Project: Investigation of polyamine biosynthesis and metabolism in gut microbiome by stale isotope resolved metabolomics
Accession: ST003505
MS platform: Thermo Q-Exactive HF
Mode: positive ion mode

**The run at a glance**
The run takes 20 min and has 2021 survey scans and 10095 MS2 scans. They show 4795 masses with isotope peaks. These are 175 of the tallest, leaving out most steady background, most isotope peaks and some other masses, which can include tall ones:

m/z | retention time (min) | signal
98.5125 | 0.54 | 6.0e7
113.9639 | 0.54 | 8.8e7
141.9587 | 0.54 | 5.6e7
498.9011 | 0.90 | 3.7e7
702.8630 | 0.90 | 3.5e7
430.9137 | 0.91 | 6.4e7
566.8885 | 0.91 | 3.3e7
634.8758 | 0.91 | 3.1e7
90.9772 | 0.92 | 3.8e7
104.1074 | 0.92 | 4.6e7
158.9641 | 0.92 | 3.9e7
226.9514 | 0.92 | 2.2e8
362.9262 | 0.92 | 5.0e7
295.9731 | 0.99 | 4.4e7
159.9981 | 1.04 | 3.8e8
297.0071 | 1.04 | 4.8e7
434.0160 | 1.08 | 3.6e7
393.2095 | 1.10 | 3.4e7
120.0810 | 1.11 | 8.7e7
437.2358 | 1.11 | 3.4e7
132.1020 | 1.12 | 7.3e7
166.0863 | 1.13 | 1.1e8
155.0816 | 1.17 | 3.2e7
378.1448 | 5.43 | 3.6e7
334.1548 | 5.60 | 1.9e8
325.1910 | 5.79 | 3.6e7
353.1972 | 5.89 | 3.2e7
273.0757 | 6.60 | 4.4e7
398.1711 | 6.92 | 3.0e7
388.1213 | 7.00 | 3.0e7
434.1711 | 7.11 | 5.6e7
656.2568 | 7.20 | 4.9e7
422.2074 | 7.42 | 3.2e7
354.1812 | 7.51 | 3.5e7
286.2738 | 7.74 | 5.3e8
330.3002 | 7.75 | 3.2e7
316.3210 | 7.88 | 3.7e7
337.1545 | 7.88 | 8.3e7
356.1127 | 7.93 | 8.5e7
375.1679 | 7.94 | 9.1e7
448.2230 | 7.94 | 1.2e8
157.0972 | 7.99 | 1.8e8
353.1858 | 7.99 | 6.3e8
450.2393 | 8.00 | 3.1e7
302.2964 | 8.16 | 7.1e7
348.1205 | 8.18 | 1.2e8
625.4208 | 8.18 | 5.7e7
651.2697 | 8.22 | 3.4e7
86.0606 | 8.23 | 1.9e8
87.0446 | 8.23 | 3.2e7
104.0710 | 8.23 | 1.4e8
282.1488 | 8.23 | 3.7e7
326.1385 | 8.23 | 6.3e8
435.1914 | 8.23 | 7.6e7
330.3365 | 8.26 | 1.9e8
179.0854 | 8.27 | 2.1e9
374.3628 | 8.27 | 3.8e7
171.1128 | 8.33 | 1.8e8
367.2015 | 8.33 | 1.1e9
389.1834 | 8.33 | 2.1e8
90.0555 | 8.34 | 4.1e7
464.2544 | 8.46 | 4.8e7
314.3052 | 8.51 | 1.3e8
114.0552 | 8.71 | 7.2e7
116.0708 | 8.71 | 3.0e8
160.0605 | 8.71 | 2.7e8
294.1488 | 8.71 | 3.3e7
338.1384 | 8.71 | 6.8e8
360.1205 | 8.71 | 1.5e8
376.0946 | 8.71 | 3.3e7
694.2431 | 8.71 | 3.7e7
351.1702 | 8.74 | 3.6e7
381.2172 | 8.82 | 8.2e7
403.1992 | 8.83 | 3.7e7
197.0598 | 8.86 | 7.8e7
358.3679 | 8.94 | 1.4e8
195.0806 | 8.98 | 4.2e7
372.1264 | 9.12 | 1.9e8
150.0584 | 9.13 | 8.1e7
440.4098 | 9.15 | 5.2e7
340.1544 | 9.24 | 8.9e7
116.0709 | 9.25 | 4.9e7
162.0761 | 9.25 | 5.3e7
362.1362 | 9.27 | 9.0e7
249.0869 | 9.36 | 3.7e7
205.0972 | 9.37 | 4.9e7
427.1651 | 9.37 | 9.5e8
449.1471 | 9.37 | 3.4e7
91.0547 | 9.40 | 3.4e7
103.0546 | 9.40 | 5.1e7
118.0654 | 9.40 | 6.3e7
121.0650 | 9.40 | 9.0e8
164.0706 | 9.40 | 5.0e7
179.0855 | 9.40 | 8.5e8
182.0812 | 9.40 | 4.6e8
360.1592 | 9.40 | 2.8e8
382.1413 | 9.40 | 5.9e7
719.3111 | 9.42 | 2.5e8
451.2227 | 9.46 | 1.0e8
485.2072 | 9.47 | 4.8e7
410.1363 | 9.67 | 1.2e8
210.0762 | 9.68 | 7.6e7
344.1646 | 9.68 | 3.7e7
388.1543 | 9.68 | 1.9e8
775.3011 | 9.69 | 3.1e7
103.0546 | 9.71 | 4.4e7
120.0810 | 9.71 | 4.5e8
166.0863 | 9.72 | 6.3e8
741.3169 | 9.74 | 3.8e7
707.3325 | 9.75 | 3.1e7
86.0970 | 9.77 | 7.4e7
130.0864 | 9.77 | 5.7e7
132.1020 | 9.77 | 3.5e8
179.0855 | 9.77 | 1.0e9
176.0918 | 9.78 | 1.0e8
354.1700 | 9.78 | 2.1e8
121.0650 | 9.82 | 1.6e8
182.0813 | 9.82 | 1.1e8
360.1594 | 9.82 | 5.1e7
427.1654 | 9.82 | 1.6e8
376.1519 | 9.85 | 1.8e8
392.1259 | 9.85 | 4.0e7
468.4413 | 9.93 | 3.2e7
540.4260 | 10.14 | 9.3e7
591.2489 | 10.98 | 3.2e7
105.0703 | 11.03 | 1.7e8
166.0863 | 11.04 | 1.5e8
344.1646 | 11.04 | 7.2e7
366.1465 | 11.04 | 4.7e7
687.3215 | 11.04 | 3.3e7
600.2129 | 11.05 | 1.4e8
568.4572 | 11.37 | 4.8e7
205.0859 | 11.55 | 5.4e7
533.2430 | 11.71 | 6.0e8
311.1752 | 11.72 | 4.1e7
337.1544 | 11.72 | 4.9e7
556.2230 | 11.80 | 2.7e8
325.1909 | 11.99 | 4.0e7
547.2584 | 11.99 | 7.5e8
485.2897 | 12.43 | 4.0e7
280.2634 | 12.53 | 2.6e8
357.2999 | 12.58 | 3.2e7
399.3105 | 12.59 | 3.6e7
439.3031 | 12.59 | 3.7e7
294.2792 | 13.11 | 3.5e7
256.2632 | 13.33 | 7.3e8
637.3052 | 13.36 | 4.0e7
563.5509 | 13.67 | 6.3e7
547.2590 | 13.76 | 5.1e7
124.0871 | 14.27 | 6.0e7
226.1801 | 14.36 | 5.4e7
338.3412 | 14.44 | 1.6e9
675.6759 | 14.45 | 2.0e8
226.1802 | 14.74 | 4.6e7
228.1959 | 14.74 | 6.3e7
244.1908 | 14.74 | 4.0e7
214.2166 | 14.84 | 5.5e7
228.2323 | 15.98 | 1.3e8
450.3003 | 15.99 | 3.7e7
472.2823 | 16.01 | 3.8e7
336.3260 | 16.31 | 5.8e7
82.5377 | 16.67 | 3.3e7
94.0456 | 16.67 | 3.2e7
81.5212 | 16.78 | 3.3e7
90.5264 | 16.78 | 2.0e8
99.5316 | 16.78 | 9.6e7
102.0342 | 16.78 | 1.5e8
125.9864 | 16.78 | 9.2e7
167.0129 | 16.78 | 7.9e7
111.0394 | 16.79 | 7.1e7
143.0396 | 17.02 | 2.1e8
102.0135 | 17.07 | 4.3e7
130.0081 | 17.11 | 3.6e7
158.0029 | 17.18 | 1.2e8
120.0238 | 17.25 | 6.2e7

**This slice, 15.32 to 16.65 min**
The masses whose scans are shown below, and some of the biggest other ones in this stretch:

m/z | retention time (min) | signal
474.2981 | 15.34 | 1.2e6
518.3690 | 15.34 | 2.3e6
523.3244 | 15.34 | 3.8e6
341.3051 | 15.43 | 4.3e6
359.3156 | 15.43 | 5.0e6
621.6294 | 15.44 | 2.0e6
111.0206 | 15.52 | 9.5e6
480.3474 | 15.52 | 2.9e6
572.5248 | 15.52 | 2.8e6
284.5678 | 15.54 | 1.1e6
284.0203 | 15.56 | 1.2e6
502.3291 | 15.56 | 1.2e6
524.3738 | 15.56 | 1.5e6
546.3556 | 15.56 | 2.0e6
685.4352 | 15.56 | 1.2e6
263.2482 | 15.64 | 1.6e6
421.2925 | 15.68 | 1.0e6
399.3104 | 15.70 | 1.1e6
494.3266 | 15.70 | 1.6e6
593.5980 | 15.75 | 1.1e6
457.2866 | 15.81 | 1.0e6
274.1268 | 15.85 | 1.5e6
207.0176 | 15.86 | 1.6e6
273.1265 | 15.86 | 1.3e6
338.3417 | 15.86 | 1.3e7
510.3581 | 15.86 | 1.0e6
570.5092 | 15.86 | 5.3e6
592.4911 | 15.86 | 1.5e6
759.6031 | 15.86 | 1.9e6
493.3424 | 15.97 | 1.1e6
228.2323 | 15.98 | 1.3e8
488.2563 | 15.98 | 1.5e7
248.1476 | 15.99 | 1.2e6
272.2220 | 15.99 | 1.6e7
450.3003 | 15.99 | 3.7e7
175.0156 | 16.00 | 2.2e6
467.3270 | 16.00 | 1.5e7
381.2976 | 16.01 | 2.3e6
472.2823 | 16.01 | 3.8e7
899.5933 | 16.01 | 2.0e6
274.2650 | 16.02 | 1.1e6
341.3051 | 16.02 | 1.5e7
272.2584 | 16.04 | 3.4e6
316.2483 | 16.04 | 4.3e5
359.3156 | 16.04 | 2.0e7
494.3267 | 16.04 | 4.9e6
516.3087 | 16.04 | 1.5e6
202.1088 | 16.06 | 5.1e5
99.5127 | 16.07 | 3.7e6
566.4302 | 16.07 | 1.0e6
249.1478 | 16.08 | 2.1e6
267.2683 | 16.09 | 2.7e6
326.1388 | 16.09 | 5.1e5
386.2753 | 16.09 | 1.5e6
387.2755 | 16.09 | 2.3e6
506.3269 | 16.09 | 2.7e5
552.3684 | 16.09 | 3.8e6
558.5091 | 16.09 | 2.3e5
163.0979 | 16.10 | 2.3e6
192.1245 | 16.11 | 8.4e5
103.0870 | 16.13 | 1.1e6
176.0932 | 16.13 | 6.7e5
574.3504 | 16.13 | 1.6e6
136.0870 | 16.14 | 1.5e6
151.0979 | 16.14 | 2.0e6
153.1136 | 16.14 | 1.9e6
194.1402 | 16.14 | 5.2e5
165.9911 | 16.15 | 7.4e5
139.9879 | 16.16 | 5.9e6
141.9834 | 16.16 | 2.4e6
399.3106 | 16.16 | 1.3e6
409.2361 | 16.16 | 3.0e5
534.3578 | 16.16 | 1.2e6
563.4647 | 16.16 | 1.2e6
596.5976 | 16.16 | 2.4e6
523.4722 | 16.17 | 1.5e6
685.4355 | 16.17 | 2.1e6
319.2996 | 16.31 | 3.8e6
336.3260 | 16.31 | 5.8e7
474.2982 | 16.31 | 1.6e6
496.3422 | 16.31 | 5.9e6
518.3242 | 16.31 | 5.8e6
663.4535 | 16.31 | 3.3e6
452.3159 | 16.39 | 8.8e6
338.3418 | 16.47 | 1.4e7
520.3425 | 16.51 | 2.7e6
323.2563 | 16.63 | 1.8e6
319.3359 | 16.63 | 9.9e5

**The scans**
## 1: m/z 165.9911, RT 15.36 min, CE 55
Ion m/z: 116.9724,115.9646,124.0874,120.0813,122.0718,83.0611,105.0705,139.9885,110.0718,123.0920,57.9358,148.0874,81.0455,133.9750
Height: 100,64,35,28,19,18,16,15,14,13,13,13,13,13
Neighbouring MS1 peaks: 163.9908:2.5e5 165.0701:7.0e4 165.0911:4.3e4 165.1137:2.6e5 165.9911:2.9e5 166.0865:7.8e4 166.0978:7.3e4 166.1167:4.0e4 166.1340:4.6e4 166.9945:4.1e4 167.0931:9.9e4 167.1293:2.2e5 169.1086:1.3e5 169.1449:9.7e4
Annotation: Not annotated.

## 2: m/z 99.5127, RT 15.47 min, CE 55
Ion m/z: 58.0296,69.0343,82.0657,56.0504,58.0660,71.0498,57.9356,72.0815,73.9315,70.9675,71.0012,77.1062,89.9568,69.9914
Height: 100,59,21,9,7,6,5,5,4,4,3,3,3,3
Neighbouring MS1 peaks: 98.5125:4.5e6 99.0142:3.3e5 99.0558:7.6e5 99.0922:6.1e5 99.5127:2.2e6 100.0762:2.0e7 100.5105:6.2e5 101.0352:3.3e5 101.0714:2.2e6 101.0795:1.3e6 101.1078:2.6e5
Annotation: No confident match or formula. The spectrum may be mixed.

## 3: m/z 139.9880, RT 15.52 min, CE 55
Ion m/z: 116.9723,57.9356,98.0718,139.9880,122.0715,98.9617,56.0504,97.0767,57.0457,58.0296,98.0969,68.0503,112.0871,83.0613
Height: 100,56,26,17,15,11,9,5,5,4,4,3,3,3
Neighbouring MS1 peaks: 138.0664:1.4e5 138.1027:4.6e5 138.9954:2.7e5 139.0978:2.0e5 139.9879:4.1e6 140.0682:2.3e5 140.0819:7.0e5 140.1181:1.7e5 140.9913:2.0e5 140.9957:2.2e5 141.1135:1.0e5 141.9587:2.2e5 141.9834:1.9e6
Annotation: Likely nickel adduct ion: NiC4H6N2+.

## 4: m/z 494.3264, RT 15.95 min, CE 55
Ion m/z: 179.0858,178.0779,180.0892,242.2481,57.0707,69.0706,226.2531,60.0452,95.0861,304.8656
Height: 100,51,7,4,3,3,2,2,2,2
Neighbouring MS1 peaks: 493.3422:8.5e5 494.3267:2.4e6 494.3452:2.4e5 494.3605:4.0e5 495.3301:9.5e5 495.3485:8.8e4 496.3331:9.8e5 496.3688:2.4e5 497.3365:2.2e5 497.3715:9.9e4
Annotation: Best ion formula, uncertain: C31H44NO4+.
Peak formulas, by exact mass: 178.0779 C14H10+• | 179.0858 C14H11+

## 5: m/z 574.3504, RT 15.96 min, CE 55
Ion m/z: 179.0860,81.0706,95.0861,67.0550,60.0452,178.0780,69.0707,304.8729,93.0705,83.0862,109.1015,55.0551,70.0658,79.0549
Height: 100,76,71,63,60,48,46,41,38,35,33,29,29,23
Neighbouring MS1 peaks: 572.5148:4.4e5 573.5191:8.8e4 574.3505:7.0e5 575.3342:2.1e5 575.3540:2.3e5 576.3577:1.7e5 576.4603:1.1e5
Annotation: Fragments with one fitting formula: 109.1015 C8H13+, 95.0861 C7H11+, 93.0705 C7H9+, 83.0862 C6H11+, 81.0706 C6H9+, 79.0549 C6H7+, 70.0658 C4H8N+, 67.0550 C5H7+.

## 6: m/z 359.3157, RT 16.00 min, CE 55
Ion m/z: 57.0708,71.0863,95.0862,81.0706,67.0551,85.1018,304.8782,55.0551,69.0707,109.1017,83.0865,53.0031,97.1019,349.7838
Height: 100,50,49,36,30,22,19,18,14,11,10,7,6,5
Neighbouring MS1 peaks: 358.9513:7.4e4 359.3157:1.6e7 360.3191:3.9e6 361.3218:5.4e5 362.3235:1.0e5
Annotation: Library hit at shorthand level: MG 18:0 | C21H42O4 | [M+H]+. Class: monoacylglycerol.
Peak formulas, by exact mass: 55.0551 C4H7+ | 57.0708 C4H9+ | 67.0551 C5H7+ | 69.0707 C5H9+ | 71.0863 C5H11+ | 81.0706 C6H9+ | 83.0865 C6H11+ | 85.1018 C6H13+ | 95.0862 C7H11+ | 97.1019 C7H13+ | 109.1017 C8H13+

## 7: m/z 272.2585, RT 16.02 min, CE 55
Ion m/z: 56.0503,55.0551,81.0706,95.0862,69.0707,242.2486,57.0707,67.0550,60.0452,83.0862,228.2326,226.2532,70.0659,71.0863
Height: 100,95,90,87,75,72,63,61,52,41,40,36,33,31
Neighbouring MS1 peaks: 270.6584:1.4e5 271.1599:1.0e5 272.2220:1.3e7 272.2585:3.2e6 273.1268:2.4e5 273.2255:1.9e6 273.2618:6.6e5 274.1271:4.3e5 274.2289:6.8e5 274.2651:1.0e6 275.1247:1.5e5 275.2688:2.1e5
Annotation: Ion C16H34NO2+, likely [M+H]+ of C16H33NO2; structure open. The spectrum may be mixed.
Peak formulas, by exact mass: 55.0551 C4H7+ | 56.0503 C3H6N+ | 57.0707 C4H9+ | 60.0452 C2H6NO+ | 67.0550 C5H7+ | 69.0707 C5H9+ | 70.0659 C4H8N+ | 71.0863 C5H11+ | 81.0706 C6H9+ | 83.0862 C6H11+ | 95.0862 C7H11+ | 226.2532 C15H32N+ (loss of CH2O2) | 228.2326 C14H30NO+ (loss of C2H4O) | 242.2486 C15H32NO+ (loss of CH2O)

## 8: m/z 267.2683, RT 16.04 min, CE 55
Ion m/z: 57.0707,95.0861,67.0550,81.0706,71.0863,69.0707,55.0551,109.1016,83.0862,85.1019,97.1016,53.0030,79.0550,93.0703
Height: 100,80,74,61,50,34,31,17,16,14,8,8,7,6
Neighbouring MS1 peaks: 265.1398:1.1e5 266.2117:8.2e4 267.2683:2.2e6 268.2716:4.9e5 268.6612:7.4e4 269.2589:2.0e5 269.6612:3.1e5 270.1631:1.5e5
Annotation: The ion is C18H35O+. Likely class: Fatty Acyls.
Peak formulas, by exact mass: 55.0551 C4H7+ | 57.0707 C4H9+ | 67.0550 C5H7+ | 69.0707 C5H9+ | 71.0863 C5H11+ | 79.0550 C6H7+ | 81.0706 C6H9+ | 83.0862 C6H11+ | 85.1019 C6H13+ | 93.0703 C7H9+ | 95.0861 C7H11+ | 97.1016 C7H13+ | 109.1016 C8H13+

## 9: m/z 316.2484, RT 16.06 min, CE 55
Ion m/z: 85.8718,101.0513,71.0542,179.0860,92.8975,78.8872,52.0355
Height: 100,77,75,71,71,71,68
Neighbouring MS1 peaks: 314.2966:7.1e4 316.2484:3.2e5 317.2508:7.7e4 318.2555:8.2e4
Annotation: Best ion formula, uncertain: C17H34NO4+. Some main peaks are unassigned, so the spectrum may be mixed.

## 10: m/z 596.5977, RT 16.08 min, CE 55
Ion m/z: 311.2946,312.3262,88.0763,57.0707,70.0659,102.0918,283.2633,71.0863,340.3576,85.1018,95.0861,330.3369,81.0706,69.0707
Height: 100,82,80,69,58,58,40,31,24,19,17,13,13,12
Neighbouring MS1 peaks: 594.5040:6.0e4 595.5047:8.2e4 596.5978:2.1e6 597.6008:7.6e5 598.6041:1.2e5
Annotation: The ion is C38H78NO3+.
Peak formulas, by exact mass: 57.0707 C4H9+ | 69.0707 C5H9+ | 71.0863 C5H11+ | 81.0706 C6H9+ | 85.1018 C6H13+ | 95.0861 C7H11+

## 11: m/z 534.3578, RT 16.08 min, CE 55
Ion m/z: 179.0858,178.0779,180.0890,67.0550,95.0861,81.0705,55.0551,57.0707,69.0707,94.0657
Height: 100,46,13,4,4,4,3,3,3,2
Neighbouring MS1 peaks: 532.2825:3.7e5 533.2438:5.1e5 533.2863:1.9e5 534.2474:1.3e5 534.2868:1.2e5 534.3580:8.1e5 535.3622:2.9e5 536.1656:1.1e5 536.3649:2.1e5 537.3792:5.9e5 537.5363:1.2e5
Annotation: Best ion formula, uncertain: C34H48NO4+.
Peak formulas, by exact mass: 178.0779 C14H10+• | 179.0858 C14H11+

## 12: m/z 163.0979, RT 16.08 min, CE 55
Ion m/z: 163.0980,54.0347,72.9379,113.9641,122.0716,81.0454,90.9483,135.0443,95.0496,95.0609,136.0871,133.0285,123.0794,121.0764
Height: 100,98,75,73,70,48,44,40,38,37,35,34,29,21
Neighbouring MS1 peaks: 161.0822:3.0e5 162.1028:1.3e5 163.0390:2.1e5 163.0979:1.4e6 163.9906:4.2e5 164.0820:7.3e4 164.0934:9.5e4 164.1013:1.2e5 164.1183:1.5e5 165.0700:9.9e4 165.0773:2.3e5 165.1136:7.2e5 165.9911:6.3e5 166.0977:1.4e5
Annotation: The ion is C8H11N4+.
Peak formulas, by exact mass: 54.0347 C3H4N+ | 81.0454 C4H5N2+ (loss of C4H6N2) | 95.0609 C5H7N2+ (loss of C3H4N2) | 121.0764 C7H9N2+ (loss of CH2N2) | 122.0716 C6H8N3+ (loss of C2H3N) | 123.0794 C6H9N3+• | 136.0871 C7H10N3+ (loss of HCN) | 163.0980 C8H11N4+ (precursor)

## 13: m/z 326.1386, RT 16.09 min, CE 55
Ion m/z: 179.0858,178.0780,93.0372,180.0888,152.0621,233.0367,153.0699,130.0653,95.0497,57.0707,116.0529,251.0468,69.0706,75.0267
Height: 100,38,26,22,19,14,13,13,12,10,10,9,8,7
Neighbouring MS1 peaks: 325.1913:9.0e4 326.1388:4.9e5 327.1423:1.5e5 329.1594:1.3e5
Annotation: The ion is C19H20NO4+.
Peak formulas, by exact mass: 57.0707 C4H9+ | 69.0706 C5H9+ | 95.0497 C6H7O+ | 130.0653 C9H8N+ | 152.0621 C12H8+• | 153.0699 C12H9+ | 178.0780 C14H10+• | 179.0858 C14H11+

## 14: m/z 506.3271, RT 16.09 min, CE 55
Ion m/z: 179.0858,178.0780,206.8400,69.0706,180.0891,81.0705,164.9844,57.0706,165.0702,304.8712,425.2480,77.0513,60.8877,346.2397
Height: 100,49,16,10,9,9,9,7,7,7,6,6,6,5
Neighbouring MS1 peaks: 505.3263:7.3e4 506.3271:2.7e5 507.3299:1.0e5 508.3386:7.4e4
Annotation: Best ion formula, uncertain: C32H44NO4+. Likely class: Fluorenes.
Peak formulas, by exact mass: 57.0706 C4H9+ | 69.0706 C5H9+ | 81.0705 C6H9+ | 165.0702 C13H9+ | 178.0780 C14H10+• | 179.0858 C14H11+ | 346.2397 C21H32NO3+

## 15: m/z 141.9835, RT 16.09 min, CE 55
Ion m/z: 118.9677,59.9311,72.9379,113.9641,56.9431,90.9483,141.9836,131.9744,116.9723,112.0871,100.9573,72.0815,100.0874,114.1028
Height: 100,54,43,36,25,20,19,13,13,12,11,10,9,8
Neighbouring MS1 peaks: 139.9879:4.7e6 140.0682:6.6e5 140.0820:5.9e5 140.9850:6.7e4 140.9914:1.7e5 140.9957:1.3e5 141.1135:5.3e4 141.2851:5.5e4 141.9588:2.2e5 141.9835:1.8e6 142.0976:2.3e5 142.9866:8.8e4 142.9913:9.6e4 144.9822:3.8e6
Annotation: Reads as inorganic or metal-containing ion.

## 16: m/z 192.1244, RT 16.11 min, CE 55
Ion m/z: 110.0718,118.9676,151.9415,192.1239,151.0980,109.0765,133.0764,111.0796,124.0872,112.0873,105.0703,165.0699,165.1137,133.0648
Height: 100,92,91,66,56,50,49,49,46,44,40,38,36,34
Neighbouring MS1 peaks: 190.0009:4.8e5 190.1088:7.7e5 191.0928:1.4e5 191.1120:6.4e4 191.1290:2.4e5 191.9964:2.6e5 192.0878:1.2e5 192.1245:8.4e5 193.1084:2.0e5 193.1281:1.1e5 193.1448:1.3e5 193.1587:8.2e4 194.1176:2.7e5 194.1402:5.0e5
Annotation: The ion is C9H14N5+.
Peak formulas, by exact mass: 109.0765 C6H9N2+ (loss of C3H5N3) | 110.0718 C5H8N3+ (loss of C4H6N2) | 112.0873 C5H10N3+ (loss of C4H4N2) | 124.0872 C6H10N3+ (loss of C3H4N2) | 133.0648 C7H7N3+• | 133.0764 C8H9N2+ (loss of CH5N3) | 151.0980 C7H11N4+ (loss of C2H3N) | 165.1137 C8H13N4+ (loss of HCN) | 192.1239 C9H14N5+ (precursor)

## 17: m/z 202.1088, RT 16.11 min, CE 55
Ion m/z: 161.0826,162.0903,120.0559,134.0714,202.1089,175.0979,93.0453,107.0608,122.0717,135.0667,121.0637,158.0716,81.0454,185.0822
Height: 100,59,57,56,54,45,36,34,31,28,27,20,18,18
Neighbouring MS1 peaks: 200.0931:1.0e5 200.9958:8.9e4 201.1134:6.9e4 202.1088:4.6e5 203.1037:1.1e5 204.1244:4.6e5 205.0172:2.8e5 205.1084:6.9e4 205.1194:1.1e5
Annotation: The ion is C10H12N5+.
Peak formulas, by exact mass: 81.0454 C4H5N2+ | 93.0453 C5H5N2+ | 107.0608 C6H7N2+ (loss of C4H5N3) | 120.0559 C6H6N3+ (loss of C4H6N2) | 121.0637 C6H7N3+• | 122.0717 C6H8N3+ (loss of C4H4N2) | 134.0714 C7H8N3+ (loss of C3H4N2) | 135.0667 C6H7N4+ (loss of C4H5N) | 158.0716 C9H8N3+ (loss of CH4N2) | 161.0826 C8H9N4+ (loss of C2H3N) | 162.0903 C8H10N4+• | 175.0979 C9H11N4+ (loss of HCN) | 185.0822 C10H9N4+ (loss of NH3) | 202.1089 C10H12N5+ (precursor)

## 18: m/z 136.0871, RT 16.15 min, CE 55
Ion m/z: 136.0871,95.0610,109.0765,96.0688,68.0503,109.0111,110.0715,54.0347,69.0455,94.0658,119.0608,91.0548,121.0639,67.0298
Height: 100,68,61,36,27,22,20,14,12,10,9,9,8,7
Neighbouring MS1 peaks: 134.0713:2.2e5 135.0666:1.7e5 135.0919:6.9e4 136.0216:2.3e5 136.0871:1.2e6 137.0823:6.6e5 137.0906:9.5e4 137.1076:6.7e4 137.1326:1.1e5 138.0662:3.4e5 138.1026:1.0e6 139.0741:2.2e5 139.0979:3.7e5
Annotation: The ion is C7H10N3+.
Peak formulas, by exact mass: 54.0347 C3H4N+ (loss of C4H6N2) | 67.0298 C3H3N2+ (loss of C4H7N) | 68.0503 C4H6N+ (loss of C3H4N2) | 69.0455 C3H5N2+ (loss of C4H5N) | 94.0658 C6H8N+ (loss of CH2N2) | 95.0610 C5H7N2+ (loss of C2H3N) | 109.0765 C6H9N2+ (loss of HCN) | 110.0715 C5H8N3+ (loss of C2H2) | 119.0608 C7H7N2+ (loss of NH3) | 121.0639 C6H7N3+• | 136.0871 C7H10N3+ (precursor)

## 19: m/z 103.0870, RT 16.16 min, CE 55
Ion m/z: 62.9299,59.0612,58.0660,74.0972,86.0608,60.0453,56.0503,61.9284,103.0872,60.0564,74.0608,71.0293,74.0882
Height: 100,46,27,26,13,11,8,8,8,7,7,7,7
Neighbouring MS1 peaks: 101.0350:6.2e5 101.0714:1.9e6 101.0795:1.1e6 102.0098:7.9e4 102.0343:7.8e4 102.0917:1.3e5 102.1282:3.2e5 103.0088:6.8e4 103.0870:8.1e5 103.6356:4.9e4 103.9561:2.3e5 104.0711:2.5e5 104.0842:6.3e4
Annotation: Best ion formula, uncertain: C4H11N2O+.

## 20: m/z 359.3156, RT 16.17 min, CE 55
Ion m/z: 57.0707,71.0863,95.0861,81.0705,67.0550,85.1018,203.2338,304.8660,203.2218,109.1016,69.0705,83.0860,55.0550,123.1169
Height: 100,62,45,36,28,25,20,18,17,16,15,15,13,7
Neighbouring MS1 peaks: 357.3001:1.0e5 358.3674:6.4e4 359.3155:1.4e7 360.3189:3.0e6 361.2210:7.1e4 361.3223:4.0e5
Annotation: [M+H]+ of MG 18:0, C21H42O4.
Peak formulas, by exact mass: 55.0550 C4H7+ | 57.0707 C4H9+ | 67.0550 C5H7+ | 69.0705 C5H9+ | 71.0863 C5H11+ | 81.0705 C6H9+ | 83.0860 C6H11+ | 85.1018 C6H13+ | 95.0861 C7H11+ | 109.1016 C8H13+ | 123.1169 C9H15+

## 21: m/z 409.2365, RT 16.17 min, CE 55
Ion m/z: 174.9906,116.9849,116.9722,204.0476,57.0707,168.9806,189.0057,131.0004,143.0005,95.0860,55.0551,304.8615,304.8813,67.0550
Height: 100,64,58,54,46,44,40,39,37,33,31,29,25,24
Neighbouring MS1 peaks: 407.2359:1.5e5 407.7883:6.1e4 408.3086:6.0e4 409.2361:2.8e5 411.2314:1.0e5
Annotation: Fragments with one fitting formula: 95.0860 C7H11+.

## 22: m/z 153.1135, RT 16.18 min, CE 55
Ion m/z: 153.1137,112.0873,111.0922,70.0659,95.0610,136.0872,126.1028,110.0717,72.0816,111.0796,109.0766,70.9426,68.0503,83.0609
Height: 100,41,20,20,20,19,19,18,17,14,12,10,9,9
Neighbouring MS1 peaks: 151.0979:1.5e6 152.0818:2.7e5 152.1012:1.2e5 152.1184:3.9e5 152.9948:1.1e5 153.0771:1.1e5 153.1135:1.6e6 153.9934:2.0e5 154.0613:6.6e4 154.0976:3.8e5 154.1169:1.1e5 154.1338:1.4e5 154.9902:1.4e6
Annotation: The ion is C7H13N4+.
Peak formulas, by exact mass: 68.0503 C4H6N+ (loss of C3H7N3) | 70.0659 C4H8N+ (loss of C3H5N3) | 72.0816 C4H10N+ (loss of C3H3N3) | 83.0609 C4H7N2+ (loss of C3H6N2) | 95.0610 C5H7N2+ (loss of C2H6N2) | 109.0766 C6H9N2+ (loss of CH4N2) | 110.0717 C5H8N3+ (loss of C2H5N) | 111.0922 C6H11N2+ (loss of CH2N2) | 112.0873 C5H10N3+ (loss of C2H3N) | 126.1028 C6H12N3+ (loss of HCN) | 136.0872 C7H10N3+ (loss of NH3) | 153.1137 C7H13N4+ (precursor)

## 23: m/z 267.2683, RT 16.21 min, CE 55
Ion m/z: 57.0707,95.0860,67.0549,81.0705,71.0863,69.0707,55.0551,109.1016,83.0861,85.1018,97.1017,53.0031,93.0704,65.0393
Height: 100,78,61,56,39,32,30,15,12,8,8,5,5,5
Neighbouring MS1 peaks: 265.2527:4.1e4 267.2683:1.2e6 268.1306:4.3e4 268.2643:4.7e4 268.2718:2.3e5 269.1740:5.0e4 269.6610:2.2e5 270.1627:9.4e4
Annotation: The ion is C18H35O+. Likely class: Fatty Acyls.
Peak formulas, by exact mass: 55.0551 C4H7+ | 57.0707 C4H9+ | 65.0393 C5H5+ | 67.0549 C5H7+ | 69.0707 C5H9+ | 71.0863 C5H11+ | 81.0705 C6H9+ | 83.0861 C6H11+ | 85.1018 C6H13+ | 93.0704 C7H9+ | 95.0860 C7H11+ | 97.1017 C7H13+ | 109.1016 C8H13+

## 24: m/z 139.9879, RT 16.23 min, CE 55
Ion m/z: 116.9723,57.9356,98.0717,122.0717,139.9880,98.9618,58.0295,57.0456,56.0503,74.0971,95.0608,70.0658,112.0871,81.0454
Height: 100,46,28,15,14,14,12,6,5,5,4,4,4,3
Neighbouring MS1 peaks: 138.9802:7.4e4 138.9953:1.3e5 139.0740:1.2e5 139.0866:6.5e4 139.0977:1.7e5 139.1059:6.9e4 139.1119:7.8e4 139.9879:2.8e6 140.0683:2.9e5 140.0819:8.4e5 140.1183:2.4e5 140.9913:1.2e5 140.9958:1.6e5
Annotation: Unassigned.

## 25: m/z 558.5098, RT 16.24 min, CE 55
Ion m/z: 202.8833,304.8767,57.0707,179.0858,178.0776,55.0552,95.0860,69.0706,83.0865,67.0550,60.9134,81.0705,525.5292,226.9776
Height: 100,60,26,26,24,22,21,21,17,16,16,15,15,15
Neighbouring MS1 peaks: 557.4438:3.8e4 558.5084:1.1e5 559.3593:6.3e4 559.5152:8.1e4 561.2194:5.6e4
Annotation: Fragments with one fitting formula: 95.0860 C7H11+, 81.0705 C6H9+, 69.0706 C5H9+, 67.0550 C5H7+.

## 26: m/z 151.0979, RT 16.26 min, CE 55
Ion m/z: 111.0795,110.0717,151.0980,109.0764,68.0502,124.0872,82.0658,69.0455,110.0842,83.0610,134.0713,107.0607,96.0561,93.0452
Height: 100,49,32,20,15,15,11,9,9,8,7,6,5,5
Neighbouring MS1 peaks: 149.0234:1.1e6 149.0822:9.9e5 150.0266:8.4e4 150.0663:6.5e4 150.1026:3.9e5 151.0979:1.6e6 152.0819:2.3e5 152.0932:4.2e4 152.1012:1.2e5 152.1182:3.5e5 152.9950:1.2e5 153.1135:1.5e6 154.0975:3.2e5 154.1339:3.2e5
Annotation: The ion is C7H11N4+.
Peak formulas, by exact mass: 68.0502 C4H6N+ (loss of C3H5N3) | 69.0455 C3H5N2+ (loss of C4H6N2) | 82.0658 C5H8N+ (loss of C2H3N3) | 83.0610 C4H7N2+ (loss of C3H4N2) | 93.0452 C5H5N2+ (loss of C2H6N2) | 96.0561 C4H6N3+ (loss of C3H5N) | 107.0607 C6H7N2+ (loss of CH4N2) | 109.0764 C6H9N2+ (loss of CH2N2) | 110.0717 C5H8N3+ (loss of C2H3N) | 124.0872 C6H10N3+ (loss of HCN) | 134.0713 C7H8N3+ (loss of NH3) | 151.0980 C7H11N4+ (precursor)

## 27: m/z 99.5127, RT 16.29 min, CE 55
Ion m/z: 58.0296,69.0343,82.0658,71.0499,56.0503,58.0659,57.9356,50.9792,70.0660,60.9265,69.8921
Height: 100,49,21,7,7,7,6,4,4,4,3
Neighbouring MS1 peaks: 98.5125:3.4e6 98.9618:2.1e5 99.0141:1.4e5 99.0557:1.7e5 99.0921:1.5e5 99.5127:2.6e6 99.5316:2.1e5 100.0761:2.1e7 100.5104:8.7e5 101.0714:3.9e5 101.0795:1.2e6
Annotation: Not annotated. The spectrum may be mixed.

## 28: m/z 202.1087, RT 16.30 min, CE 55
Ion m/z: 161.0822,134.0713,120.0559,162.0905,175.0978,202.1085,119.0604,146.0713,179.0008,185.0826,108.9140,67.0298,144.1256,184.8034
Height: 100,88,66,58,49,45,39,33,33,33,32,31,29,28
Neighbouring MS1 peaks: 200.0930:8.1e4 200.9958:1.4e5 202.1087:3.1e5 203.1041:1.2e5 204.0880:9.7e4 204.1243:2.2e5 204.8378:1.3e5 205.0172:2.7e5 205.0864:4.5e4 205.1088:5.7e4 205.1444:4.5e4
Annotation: The ion is C10H12N5+.
Peak formulas, by exact mass: 67.0298 C3H3N2+ | 119.0604 C7H7N2+ (loss of C3H5N3) | 120.0559 C6H6N3+ (loss of C4H6N2) | 134.0713 C7H8N3+ (loss of C3H4N2) | 146.0713 C8H8N3+ (loss of C2H4N2) | 161.0822 C8H9N4+ (loss of C2H3N) | 162.0905 C8H10N4+• | 175.0978 C9H11N4+ (loss of HCN) | 185.0826 C10H9N4+ (loss of NH3) | 202.1085 C10H12N5+ (precursor)

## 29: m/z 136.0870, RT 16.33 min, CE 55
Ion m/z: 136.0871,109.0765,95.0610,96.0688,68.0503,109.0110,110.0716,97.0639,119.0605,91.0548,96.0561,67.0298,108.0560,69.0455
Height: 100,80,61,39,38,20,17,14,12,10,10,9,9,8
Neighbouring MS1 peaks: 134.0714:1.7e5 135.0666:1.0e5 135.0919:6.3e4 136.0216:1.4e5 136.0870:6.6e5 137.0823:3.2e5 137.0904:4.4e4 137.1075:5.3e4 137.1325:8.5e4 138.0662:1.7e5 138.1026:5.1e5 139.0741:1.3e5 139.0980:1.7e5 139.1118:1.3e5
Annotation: The ion is C7H10N3+.
Peak formulas, by exact mass: 67.0298 C3H3N2+ (loss of C4H7N) | 68.0503 C4H6N+ (loss of C3H4N2) | 69.0455 C3H5N2+ (loss of C4H5N) | 95.0610 C5H7N2+ (loss of C2H3N) | 96.0561 C4H6N3+ (loss of C3H4) | 108.0560 C5H6N3+ (loss of C2H4) | 109.0765 C6H9N2+ (loss of HCN) | 110.0716 C5H8N3+ (loss of C2H2) | 119.0605 C7H7N2+ (loss of NH3) | 136.0871 C7H10N3+ (precursor)

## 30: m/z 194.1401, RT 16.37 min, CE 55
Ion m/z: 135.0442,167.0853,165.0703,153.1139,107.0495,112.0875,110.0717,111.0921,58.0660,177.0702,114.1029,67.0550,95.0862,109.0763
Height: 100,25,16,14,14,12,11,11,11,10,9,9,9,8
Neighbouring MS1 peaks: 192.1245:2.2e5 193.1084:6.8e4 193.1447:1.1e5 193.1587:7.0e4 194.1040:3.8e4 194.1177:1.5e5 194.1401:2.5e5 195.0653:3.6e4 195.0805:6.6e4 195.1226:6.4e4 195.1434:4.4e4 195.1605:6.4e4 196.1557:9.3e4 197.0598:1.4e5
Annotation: The ion is C9H16N5+. Another ion of the same compound would help confirm this. Some main peaks are unassigned, so the spectrum may be mixed.

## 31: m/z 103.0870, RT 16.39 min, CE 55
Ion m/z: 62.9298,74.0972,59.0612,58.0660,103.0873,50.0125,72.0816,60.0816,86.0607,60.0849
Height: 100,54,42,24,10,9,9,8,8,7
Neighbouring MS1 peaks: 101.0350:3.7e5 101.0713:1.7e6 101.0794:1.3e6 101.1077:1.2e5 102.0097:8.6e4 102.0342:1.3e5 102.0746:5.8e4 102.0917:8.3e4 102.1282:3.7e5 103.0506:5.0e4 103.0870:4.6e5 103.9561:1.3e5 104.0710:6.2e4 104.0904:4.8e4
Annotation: Best ion formula, uncertain: C4H11N2O+.

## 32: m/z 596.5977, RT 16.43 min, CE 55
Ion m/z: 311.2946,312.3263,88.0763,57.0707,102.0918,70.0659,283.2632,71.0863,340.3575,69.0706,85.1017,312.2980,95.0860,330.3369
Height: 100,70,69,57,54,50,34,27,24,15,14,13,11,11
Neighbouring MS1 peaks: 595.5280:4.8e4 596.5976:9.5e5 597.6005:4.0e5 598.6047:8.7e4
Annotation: The ion is C38H78NO3+.
Peak formulas, by exact mass: 57.0707 C4H9+ | 69.0706 C5H9+ | 71.0863 C5H11+ | 85.1017 C6H13+ | 95.0860 C7H11+

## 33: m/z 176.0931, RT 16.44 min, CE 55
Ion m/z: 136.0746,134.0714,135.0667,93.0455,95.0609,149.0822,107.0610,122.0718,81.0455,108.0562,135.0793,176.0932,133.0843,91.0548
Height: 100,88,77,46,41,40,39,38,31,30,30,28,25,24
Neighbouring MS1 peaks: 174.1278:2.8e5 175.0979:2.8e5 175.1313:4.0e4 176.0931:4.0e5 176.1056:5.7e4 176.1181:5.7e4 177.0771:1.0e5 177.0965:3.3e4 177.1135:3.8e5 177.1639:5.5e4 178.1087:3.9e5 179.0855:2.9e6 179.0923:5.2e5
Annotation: The ion is C8H10N5+.
Peak formulas, by exact mass: 81.0455 C4H5N2+ (loss of C4H5N3) | 93.0455 C5H5N2+ (loss of C3H5N3) | 95.0609 C5H7N2+ (loss of C3H3N3) | 107.0610 C6H7N2+ (loss of C2H3N3) | 108.0562 C5H6N3+ (loss of C3H4N2) | 122.0718 C6H8N3+ (loss of C2H2N2) | 134.0714 C7H8N3+ (loss of CH2N2) | 135.0667 C6H7N4+ (loss of C2H3N) | 135.0793 C7H9N3+• | 136.0746 C6H8N4+• | 149.0822 C7H9N4+ (loss of HCN) | 176.0932 C8H10N5+ (precursor)

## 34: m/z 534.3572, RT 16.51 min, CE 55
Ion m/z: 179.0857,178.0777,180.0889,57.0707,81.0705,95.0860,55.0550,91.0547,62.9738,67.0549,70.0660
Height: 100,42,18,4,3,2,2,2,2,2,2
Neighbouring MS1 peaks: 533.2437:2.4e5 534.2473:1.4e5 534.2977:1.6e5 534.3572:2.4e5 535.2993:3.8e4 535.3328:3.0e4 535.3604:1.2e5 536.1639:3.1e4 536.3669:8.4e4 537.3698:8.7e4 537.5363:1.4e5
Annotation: Best ion formula, uncertain: C34H48NO4+. The spectrum may be mixed.
Peak formulas, by exact mass: 178.0777 C14H10+• | 179.0857 C14H11+

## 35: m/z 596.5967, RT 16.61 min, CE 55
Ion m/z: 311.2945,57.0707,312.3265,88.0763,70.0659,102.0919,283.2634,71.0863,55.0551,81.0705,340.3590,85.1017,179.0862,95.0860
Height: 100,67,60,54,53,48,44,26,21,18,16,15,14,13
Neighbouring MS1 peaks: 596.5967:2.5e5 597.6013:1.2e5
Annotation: The ion is C38H78NO3+.
Peak formulas, by exact mass: 55.0551 C4H7+ | 57.0707 C4H9+ | 71.0863 C5H11+ | 81.0705 C6H9+ | 85.1017 C6H13+ | 95.0860 C7H11+ | 340.3590 C22H46NO+

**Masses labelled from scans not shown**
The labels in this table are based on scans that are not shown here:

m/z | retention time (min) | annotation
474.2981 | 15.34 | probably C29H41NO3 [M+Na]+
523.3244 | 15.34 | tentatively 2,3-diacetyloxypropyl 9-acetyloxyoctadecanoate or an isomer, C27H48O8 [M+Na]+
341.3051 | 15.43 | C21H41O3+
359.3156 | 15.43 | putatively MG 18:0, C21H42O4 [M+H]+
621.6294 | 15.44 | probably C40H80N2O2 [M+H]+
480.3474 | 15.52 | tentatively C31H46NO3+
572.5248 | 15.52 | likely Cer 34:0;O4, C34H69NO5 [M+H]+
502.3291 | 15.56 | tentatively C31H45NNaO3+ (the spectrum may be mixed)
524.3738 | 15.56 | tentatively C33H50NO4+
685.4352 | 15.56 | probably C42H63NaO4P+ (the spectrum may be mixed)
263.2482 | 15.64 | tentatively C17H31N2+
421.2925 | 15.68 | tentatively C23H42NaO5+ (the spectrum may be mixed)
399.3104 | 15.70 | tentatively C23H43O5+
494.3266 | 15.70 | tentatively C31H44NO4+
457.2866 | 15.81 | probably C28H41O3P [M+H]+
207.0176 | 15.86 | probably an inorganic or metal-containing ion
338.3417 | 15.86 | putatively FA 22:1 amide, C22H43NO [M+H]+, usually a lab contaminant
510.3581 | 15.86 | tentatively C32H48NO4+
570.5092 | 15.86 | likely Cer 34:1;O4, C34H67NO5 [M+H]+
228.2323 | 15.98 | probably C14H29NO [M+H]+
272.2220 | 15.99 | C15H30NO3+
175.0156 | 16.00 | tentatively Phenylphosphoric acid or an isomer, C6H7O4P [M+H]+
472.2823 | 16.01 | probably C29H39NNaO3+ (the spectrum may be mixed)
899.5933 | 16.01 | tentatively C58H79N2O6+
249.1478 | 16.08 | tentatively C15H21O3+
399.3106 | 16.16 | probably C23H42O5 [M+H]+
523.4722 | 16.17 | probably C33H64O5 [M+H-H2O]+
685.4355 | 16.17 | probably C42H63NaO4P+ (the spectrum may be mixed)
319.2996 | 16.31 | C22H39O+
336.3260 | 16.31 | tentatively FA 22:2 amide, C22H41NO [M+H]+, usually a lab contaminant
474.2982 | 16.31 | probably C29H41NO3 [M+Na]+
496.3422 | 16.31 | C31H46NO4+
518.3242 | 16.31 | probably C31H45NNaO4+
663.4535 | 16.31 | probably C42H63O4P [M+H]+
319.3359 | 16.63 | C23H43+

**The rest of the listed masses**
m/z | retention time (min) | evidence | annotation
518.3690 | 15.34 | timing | probably [M+NH4]+ of the molecule that gives 523.3244 (C27H48O8)
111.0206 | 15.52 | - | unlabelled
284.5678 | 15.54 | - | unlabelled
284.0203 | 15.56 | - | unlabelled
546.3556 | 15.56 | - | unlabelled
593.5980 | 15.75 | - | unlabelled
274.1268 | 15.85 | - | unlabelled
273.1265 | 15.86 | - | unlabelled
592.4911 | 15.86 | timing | probably [M+Na]+ of the molecule that gives 570.5092 (likely Cer 34:1;O4)
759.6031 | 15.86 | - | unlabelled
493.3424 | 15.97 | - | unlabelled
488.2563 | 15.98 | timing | probably [M+K]+ of the molecule that gives 472.2823 (C29H39NO3)
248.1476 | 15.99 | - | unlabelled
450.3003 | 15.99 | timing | probably [M+H]+ of the molecule that gives 472.2823 (C29H39NO3)
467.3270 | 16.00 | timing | probably [M+NH4]+ of the molecule that gives 472.2823 (C29H39NO3)
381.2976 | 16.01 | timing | probably [M+Na]+ of the molecule that gives 359.3156 (putatively MG 18:0)
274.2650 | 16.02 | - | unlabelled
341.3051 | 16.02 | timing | probably [M+H-H2O]+ of the molecule that gives 359.3156 (putatively MG 18:0)
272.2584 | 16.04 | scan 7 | probably C16H33NO2 [M+H]+ (the spectrum may be mixed)
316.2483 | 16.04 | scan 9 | tentatively C17H34NO4+ (the spectrum may be mixed)
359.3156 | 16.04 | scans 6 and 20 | putatively MG 18:0, C21H42O4 [M+H]+
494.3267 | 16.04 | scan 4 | tentatively C31H44NO4+
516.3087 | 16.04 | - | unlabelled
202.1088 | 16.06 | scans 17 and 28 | C10H12N5+
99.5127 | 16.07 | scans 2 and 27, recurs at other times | unlabelled (perhaps background, or a peak's tail)
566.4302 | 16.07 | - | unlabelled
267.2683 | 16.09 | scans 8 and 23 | C18H35O+
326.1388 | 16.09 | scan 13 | C19H20NO4+
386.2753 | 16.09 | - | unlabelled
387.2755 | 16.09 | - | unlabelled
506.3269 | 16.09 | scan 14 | tentatively C32H44NO4+
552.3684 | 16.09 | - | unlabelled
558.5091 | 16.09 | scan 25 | unlabelled
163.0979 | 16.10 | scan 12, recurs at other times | C8H11N4+ (perhaps background, or a peak's tail)
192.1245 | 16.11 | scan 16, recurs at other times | C9H14N5+ (perhaps background, or a peak's tail)
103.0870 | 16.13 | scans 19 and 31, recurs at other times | tentatively C4H11N2O+ (perhaps background, or a peak's tail)
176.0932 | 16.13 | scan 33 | C8H10N5+
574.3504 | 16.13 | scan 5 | unlabelled
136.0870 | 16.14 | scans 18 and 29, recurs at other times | C7H10N3+ (perhaps background, or a peak's tail)
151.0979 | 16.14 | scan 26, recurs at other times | C7H11N4+ (perhaps background, or a peak's tail)
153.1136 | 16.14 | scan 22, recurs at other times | C7H13N4+ (perhaps background, or a peak's tail)
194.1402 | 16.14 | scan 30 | probably C9H16N5+ (the spectrum may be mixed)
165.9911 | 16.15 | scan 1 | unlabelled
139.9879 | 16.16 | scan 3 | probably a nickel adduct ion
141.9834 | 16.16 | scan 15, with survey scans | probably an isotope peak of 139.9879
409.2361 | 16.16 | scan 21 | unlabelled
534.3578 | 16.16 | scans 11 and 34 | tentatively C34H48NO4+
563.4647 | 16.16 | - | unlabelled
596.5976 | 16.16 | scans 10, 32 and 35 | C38H78NO3+
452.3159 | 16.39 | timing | probably [M+H]+ of the molecule that gives 474.2982 (C29H41NO3)
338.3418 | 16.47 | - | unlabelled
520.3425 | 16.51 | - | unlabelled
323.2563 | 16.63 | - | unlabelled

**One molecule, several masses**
- At 15.34 min, 2 masses probably come from one molecule, tentatively 2,3-diacetyloxypropyl 9-acetyloxyoctadecanoate or an isomer (C27H48O8): 523.3244 [M+Na]+ and 518.3690 [M+NH4]+.
- At 15.86 min, 2 masses probably come from one molecule, likely Cer 34:1;O4 (C34H67NO5): 570.5092 [M+H]+ and 592.4911 [M+Na]+.
- At 16.01 min, 4 masses probably come from one molecule, C29H39NO3: 472.2823 [M+Na]+, 450.3003 [M+H]+, 467.3270 [M+NH4]+ and 488.2563 [M+K]+.
- At 16.04 min, 3 masses probably come from one molecule, putatively MG 18:0 (C21H42O4): 359.3156 [M+H]+, 381.2976 [M+Na]+ and 341.3051 [M+H-H2O]+.
- At 16.31 min, 2 masses probably come from one molecule, C29H41NO3: 474.2982 [M+Na]+ and 452.3159 [M+H]+.